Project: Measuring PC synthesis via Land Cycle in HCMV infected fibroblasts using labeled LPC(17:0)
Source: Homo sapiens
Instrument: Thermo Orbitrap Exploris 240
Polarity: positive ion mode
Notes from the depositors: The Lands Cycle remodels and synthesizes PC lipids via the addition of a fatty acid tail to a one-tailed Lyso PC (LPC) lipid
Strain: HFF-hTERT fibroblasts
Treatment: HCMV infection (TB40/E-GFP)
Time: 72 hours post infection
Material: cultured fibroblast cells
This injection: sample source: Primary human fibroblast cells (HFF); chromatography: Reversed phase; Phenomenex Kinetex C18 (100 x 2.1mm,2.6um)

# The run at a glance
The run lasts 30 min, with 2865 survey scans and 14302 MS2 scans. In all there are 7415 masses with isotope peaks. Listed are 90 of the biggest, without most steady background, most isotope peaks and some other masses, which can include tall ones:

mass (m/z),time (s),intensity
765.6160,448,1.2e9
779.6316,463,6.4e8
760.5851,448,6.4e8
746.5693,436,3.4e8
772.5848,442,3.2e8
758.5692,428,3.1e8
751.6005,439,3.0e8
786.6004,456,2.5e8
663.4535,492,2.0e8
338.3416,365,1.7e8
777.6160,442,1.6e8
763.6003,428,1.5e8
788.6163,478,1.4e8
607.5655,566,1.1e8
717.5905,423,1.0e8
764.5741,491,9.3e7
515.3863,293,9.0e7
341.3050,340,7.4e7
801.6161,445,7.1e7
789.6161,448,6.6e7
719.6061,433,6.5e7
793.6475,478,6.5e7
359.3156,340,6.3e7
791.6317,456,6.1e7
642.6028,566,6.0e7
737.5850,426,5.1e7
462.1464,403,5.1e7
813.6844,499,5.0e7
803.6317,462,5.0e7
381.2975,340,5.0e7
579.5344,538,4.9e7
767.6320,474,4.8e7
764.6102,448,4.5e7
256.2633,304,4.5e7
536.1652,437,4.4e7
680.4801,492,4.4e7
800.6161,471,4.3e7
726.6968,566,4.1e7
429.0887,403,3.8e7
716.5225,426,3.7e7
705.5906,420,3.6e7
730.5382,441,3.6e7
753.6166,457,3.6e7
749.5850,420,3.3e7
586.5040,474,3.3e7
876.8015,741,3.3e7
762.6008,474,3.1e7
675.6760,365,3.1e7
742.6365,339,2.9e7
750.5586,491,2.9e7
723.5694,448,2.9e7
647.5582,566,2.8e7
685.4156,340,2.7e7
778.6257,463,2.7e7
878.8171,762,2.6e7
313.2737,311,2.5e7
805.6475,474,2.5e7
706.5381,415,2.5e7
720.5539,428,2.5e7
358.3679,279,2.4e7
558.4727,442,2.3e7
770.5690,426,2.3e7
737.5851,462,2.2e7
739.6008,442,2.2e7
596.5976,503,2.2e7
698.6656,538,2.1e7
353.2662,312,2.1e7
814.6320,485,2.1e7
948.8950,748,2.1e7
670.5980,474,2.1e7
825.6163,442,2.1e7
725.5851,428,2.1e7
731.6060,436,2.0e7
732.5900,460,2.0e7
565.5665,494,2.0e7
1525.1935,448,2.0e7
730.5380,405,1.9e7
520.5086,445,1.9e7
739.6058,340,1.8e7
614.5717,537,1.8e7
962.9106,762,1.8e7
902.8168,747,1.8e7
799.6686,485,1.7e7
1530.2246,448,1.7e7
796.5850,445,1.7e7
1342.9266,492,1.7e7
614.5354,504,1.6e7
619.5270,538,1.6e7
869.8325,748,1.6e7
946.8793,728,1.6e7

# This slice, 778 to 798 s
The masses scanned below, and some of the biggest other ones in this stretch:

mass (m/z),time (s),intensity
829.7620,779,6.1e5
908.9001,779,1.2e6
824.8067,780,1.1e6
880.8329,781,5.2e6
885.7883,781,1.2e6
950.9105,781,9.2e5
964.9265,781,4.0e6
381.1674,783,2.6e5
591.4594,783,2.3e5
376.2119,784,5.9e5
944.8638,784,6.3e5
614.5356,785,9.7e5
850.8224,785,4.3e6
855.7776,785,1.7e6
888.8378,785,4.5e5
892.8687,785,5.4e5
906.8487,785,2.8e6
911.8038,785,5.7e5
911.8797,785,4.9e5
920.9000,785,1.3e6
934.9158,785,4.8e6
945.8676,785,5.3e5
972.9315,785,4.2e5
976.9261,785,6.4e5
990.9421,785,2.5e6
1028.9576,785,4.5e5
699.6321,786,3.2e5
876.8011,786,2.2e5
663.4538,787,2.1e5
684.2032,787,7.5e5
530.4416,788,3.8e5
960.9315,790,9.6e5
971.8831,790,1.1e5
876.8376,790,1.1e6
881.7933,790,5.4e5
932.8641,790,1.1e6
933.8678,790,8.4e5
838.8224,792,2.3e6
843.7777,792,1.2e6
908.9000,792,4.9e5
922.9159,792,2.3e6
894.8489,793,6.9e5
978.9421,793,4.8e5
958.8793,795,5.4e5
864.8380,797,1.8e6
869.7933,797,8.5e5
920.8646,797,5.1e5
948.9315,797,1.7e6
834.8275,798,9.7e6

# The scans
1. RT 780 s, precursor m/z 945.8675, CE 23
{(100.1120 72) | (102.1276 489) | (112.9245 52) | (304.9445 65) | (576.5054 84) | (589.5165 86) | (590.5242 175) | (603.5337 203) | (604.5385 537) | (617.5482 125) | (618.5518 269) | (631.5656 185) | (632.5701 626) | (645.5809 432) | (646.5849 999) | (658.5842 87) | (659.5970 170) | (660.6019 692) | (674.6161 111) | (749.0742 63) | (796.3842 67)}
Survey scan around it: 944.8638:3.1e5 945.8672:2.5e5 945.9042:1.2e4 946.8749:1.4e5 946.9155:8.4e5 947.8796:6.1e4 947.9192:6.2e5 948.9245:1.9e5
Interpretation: Composition C60H114NO6+; not identified further. The selected precursor is its M+1 isotope peak.

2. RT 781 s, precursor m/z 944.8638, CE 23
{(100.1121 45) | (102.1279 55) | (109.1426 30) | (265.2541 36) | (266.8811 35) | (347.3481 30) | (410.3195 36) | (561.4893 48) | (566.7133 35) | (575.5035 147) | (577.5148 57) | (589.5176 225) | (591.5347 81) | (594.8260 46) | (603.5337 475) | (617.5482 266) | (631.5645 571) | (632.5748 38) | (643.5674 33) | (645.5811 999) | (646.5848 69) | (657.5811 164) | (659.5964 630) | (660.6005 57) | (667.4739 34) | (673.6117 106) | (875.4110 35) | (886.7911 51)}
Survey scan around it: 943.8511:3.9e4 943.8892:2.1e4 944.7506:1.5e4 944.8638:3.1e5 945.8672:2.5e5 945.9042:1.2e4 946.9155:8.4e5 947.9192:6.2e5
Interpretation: Composition C60H114NO6+; not identified further. Class: Glycerolipids.
Annotated peaks:
575.5035: C37H67O4+
589.5176: C38H69O4+
591.5347: C38H71O4+
603.5337: C39H71O4+
631.5645: C41H75O4+
645.5811: C42H77O4+
657.5811: C43H77O4+
659.5964: C43H79O4+
673.6117: C44H81O4+

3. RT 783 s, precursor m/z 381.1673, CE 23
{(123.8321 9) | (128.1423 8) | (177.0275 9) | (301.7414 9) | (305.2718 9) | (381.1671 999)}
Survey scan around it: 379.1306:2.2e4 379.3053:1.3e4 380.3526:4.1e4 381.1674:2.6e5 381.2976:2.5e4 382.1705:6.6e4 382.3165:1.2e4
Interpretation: Best ion formula, uncertain: C21H26NaO5+. This ion alone may not settle the call.

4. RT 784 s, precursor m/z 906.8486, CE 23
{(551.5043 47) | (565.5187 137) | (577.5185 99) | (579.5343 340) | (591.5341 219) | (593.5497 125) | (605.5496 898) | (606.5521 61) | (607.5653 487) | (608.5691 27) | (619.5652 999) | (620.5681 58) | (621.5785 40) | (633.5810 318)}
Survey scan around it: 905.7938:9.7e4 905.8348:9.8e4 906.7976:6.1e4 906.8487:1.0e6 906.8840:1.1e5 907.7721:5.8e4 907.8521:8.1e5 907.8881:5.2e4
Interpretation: Level 3: TG 54:1 | C57H108O6 | [M+NH4]+.
Annotated peaks:
551.5043: C35H67O4+
565.5187: C36H69O4+
577.5185: C37H69O4+
579.5343: C37H71O4+
591.5341: C38H71O4+
593.5497: C38H73O4+
605.5496: C39H73O4+
607.5653: C39H75O4+
619.5652: C40H75O4+
633.5810: C41H77O4+

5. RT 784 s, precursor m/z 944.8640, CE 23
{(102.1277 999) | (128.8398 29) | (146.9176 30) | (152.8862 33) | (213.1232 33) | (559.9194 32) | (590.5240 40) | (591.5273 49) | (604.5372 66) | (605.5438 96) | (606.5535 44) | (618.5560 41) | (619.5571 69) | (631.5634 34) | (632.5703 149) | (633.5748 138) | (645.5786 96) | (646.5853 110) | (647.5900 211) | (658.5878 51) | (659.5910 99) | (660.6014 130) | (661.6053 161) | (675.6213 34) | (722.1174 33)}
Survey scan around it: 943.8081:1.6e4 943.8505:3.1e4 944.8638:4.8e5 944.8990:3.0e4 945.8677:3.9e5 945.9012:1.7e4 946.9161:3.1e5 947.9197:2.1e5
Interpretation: Best ion formula, uncertain: C60H114NO6+. Class: Glycerolipids.

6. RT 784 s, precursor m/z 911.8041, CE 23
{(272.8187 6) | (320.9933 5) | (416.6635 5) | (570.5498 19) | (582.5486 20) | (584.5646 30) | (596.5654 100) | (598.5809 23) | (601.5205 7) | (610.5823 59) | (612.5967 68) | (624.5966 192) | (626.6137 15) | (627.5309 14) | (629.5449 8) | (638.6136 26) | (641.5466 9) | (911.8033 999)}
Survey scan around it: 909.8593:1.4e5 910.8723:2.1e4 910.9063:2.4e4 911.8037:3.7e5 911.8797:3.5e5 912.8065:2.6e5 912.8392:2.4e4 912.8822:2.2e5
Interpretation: Appears at about the same time as scan 4, and together they fit one molecule, C57H108O6, as [M+NH4]+ there and [M+Na]+ here. So this ion is probably C57H108NaO6+.

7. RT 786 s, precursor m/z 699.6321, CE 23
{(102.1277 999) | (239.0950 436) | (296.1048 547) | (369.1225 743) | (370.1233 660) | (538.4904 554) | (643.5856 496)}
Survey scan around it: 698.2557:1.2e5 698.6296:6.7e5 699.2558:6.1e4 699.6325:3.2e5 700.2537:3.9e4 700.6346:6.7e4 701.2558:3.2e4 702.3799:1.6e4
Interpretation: Best ion formula, uncertain: C42H84NO6+. The selected precursor is its M+1 isotope peak.

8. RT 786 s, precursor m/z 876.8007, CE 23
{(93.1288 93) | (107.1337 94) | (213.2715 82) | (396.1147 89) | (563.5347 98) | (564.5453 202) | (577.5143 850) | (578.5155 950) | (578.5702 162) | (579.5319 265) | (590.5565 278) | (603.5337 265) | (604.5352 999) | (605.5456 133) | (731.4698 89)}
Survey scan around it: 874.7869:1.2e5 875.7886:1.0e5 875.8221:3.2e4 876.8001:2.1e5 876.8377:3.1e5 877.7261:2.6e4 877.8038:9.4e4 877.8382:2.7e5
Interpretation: Composition C55H106NO6+; not identified further. This scan alone may not settle the call. The spectrum may be mixed.

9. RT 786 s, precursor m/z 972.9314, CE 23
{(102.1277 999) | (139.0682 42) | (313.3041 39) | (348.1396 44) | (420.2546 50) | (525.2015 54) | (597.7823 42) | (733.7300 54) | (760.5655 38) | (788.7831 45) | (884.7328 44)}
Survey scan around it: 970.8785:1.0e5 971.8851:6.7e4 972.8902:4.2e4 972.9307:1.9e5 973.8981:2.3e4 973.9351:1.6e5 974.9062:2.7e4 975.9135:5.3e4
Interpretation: Best ion formula, uncertain: C63H122NO5+. This ion alone may not settle the call.
Annotated peaks:
102.1277: C6H16N+
788.7831: C52H102NO3+

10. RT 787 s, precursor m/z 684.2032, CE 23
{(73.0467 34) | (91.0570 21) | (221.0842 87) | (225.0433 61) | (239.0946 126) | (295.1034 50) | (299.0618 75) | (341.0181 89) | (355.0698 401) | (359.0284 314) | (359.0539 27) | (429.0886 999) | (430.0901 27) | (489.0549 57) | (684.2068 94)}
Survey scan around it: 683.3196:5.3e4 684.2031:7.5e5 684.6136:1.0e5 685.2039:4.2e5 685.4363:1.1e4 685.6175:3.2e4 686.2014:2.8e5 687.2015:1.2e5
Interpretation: Likely siloxane background ion.

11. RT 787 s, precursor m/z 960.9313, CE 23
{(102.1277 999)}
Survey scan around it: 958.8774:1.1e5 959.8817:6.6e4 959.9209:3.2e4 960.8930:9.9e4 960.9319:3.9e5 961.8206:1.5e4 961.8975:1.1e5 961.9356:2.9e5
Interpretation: Best ion formula, uncertain: C62H122NO5+. This ion alone may not settle the call.
Annotated peaks:
102.1277: C6H16N+

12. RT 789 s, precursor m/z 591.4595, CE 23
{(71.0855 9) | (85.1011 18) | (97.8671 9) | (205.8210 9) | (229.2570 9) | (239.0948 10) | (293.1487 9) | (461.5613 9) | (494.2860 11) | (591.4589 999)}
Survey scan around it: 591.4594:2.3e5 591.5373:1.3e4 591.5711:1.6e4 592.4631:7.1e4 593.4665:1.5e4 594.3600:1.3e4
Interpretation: Best ion formula, uncertain: C34H64NaO6+. This scan alone may not settle the call.

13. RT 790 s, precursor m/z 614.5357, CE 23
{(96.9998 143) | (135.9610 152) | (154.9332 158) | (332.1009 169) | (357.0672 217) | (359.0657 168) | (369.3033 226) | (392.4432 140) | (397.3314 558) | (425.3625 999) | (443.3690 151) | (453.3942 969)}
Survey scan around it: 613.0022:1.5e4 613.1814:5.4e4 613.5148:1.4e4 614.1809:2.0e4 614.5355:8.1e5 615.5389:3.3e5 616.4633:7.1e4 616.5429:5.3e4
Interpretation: Best ion formula, uncertain: C36H72NO6+.
Annotated peaks:
397.3314: C24H45O4+
425.3625: C26H49O4+
453.3942: C28H53O4+

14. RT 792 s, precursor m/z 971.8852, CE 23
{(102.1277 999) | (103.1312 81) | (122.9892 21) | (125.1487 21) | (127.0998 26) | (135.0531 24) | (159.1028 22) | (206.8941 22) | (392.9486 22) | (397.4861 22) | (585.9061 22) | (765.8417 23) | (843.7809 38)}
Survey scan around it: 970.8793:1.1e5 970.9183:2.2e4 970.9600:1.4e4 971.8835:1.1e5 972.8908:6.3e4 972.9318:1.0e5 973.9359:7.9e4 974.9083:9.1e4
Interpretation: Composition C62H116NO6+; not identified further. Class: Glycerolipids. The selected precursor is its M+1 isotope peak.

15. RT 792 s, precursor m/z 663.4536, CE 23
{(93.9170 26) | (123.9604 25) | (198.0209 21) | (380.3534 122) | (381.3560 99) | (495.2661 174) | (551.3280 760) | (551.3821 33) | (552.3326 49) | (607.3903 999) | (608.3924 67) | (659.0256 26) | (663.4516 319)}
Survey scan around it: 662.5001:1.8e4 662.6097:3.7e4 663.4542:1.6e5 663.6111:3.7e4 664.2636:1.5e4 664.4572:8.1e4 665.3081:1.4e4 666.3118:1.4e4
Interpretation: [M+H]+ of C42H63O4P, probably Tris(2,4-di-tert-butylphenyl)phosphate, CC(C)(C)c1ccc(OP(=O)(Oc2ccc(C(C)(C)C)cc2C(C)(C)C)Oc2ccc(C(C)(C)C)cc2C(C)(C)C)c(C(C)(C)C)c1. Class: Organic phosphoric acids and derivatives.
Possible structures for C42H63O4P [M+H]+ (probability):
Tris(2,4-di-tert-butylphenyl)phosphate, CC(C)(C)c1ccc(OP(=O)(Oc2ccc(C(C)(C)C)cc2C(C)(C)C)Oc2ccc(C(C)(C)C)cc2C(C)(C)C)c(C(C)(C)C)c1 (0.78)
none of these (0.22)
Annotated peaks:
495.2661: C30H40O4P+
551.3280: C34H48O4P+
607.3903: C38H56O4P+
663.4516: C42H64O4P+ precursor

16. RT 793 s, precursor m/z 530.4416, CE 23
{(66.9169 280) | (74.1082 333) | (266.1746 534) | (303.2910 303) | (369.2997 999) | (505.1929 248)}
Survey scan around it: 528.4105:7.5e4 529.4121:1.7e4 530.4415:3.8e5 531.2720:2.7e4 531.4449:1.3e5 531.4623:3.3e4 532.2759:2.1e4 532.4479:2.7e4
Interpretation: Best ion formula, uncertain: C30H60NO6+.
Annotated peaks:
266.1746: C15H24NO3+
369.2997: C22H41O4+

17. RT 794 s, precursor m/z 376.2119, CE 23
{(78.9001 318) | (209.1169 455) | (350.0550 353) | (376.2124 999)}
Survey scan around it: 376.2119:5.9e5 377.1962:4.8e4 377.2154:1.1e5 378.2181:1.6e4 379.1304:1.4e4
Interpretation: Best ion formula, uncertain: C21H30NO5+. This scan alone may not settle the call.

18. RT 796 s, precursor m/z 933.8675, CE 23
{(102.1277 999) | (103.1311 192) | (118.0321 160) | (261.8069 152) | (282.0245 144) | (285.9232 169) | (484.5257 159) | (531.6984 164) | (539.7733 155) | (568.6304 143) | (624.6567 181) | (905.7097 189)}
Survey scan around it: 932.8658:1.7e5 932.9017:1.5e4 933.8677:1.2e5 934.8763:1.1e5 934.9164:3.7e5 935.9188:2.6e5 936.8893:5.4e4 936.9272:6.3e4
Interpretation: Best ion formula, uncertain: C59H114NO6+. The selected precursor is its M+1 isotope peak.

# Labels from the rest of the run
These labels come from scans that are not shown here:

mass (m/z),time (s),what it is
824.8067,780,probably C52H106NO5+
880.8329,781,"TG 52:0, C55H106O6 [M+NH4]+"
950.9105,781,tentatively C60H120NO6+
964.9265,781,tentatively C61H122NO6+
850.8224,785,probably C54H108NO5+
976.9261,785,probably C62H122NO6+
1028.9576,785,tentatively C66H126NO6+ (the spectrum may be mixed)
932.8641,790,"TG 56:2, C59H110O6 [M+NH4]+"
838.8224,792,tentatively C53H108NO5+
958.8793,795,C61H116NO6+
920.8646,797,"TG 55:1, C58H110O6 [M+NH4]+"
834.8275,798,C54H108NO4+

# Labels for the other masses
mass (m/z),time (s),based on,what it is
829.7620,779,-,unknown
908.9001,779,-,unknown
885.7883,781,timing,probably [M+Na]+ of the molecule that gives 880.8329 (TG 52:0)
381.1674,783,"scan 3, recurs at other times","tentatively C21H26NaO5+ (perhaps background, or a peak's tail)"
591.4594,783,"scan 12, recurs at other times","tentatively C34H64NaO6+ (perhaps background, or a peak's tail)"
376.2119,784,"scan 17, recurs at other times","tentatively C21H30NO5+ (perhaps background, or a peak's tail)"
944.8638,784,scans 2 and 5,C60H114NO6+
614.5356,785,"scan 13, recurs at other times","tentatively C36H72NO6+ (perhaps background, or a peak's tail)"
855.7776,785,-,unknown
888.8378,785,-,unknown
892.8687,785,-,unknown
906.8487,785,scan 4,"TG 54:1, C57H108O6 [M+NH4]+"
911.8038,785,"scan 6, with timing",probably [M+Na]+ of the molecule that gives 906.8487 (TG 54:1)
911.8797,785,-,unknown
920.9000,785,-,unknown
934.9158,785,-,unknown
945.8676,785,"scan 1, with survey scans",probably an isotope peak of 944.8638
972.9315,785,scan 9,tentatively C63H122NO5+
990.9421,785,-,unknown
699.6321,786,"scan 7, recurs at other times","perhaps an isotope peak of C42H84NO6+ (perhaps background, or a peak's tail)"
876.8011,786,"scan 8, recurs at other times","probably C55H106NO6+ (the spectrum may be mixed) (perhaps background, or a peak's tail)"
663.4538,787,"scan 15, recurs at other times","likely Tris(2,4-di-tert-butylphenyl)phosphate, C42H63O4P [M+H]+, usually a lab contaminant (perhaps background, or a peak's tail)"
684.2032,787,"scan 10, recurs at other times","probably a siloxane background ion (perhaps background, or a peak's tail)"
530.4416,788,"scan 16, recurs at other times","tentatively C30H60NO6+ (perhaps background, or a peak's tail)"
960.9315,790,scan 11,tentatively C62H122NO5+
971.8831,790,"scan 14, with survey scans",probably an isotope peak of 970.8789
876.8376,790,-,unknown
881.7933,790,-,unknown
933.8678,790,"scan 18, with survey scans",probably an isotope peak of 932.8641
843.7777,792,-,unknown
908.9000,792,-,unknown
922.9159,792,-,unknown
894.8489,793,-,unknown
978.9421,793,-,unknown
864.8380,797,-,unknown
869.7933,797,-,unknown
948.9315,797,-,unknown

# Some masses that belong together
- At 781 s, 2 masses probably come from one molecule, TG 52:0 (C55H106O6): 880.8329 [M+NH4]+ and 885.7883 [M+Na]+.
- At 785 s, 2 masses probably come from one molecule, TG 54:1 (C57H108O6): 906.8487 [M+NH4]+ and 911.8038 [M+Na]+.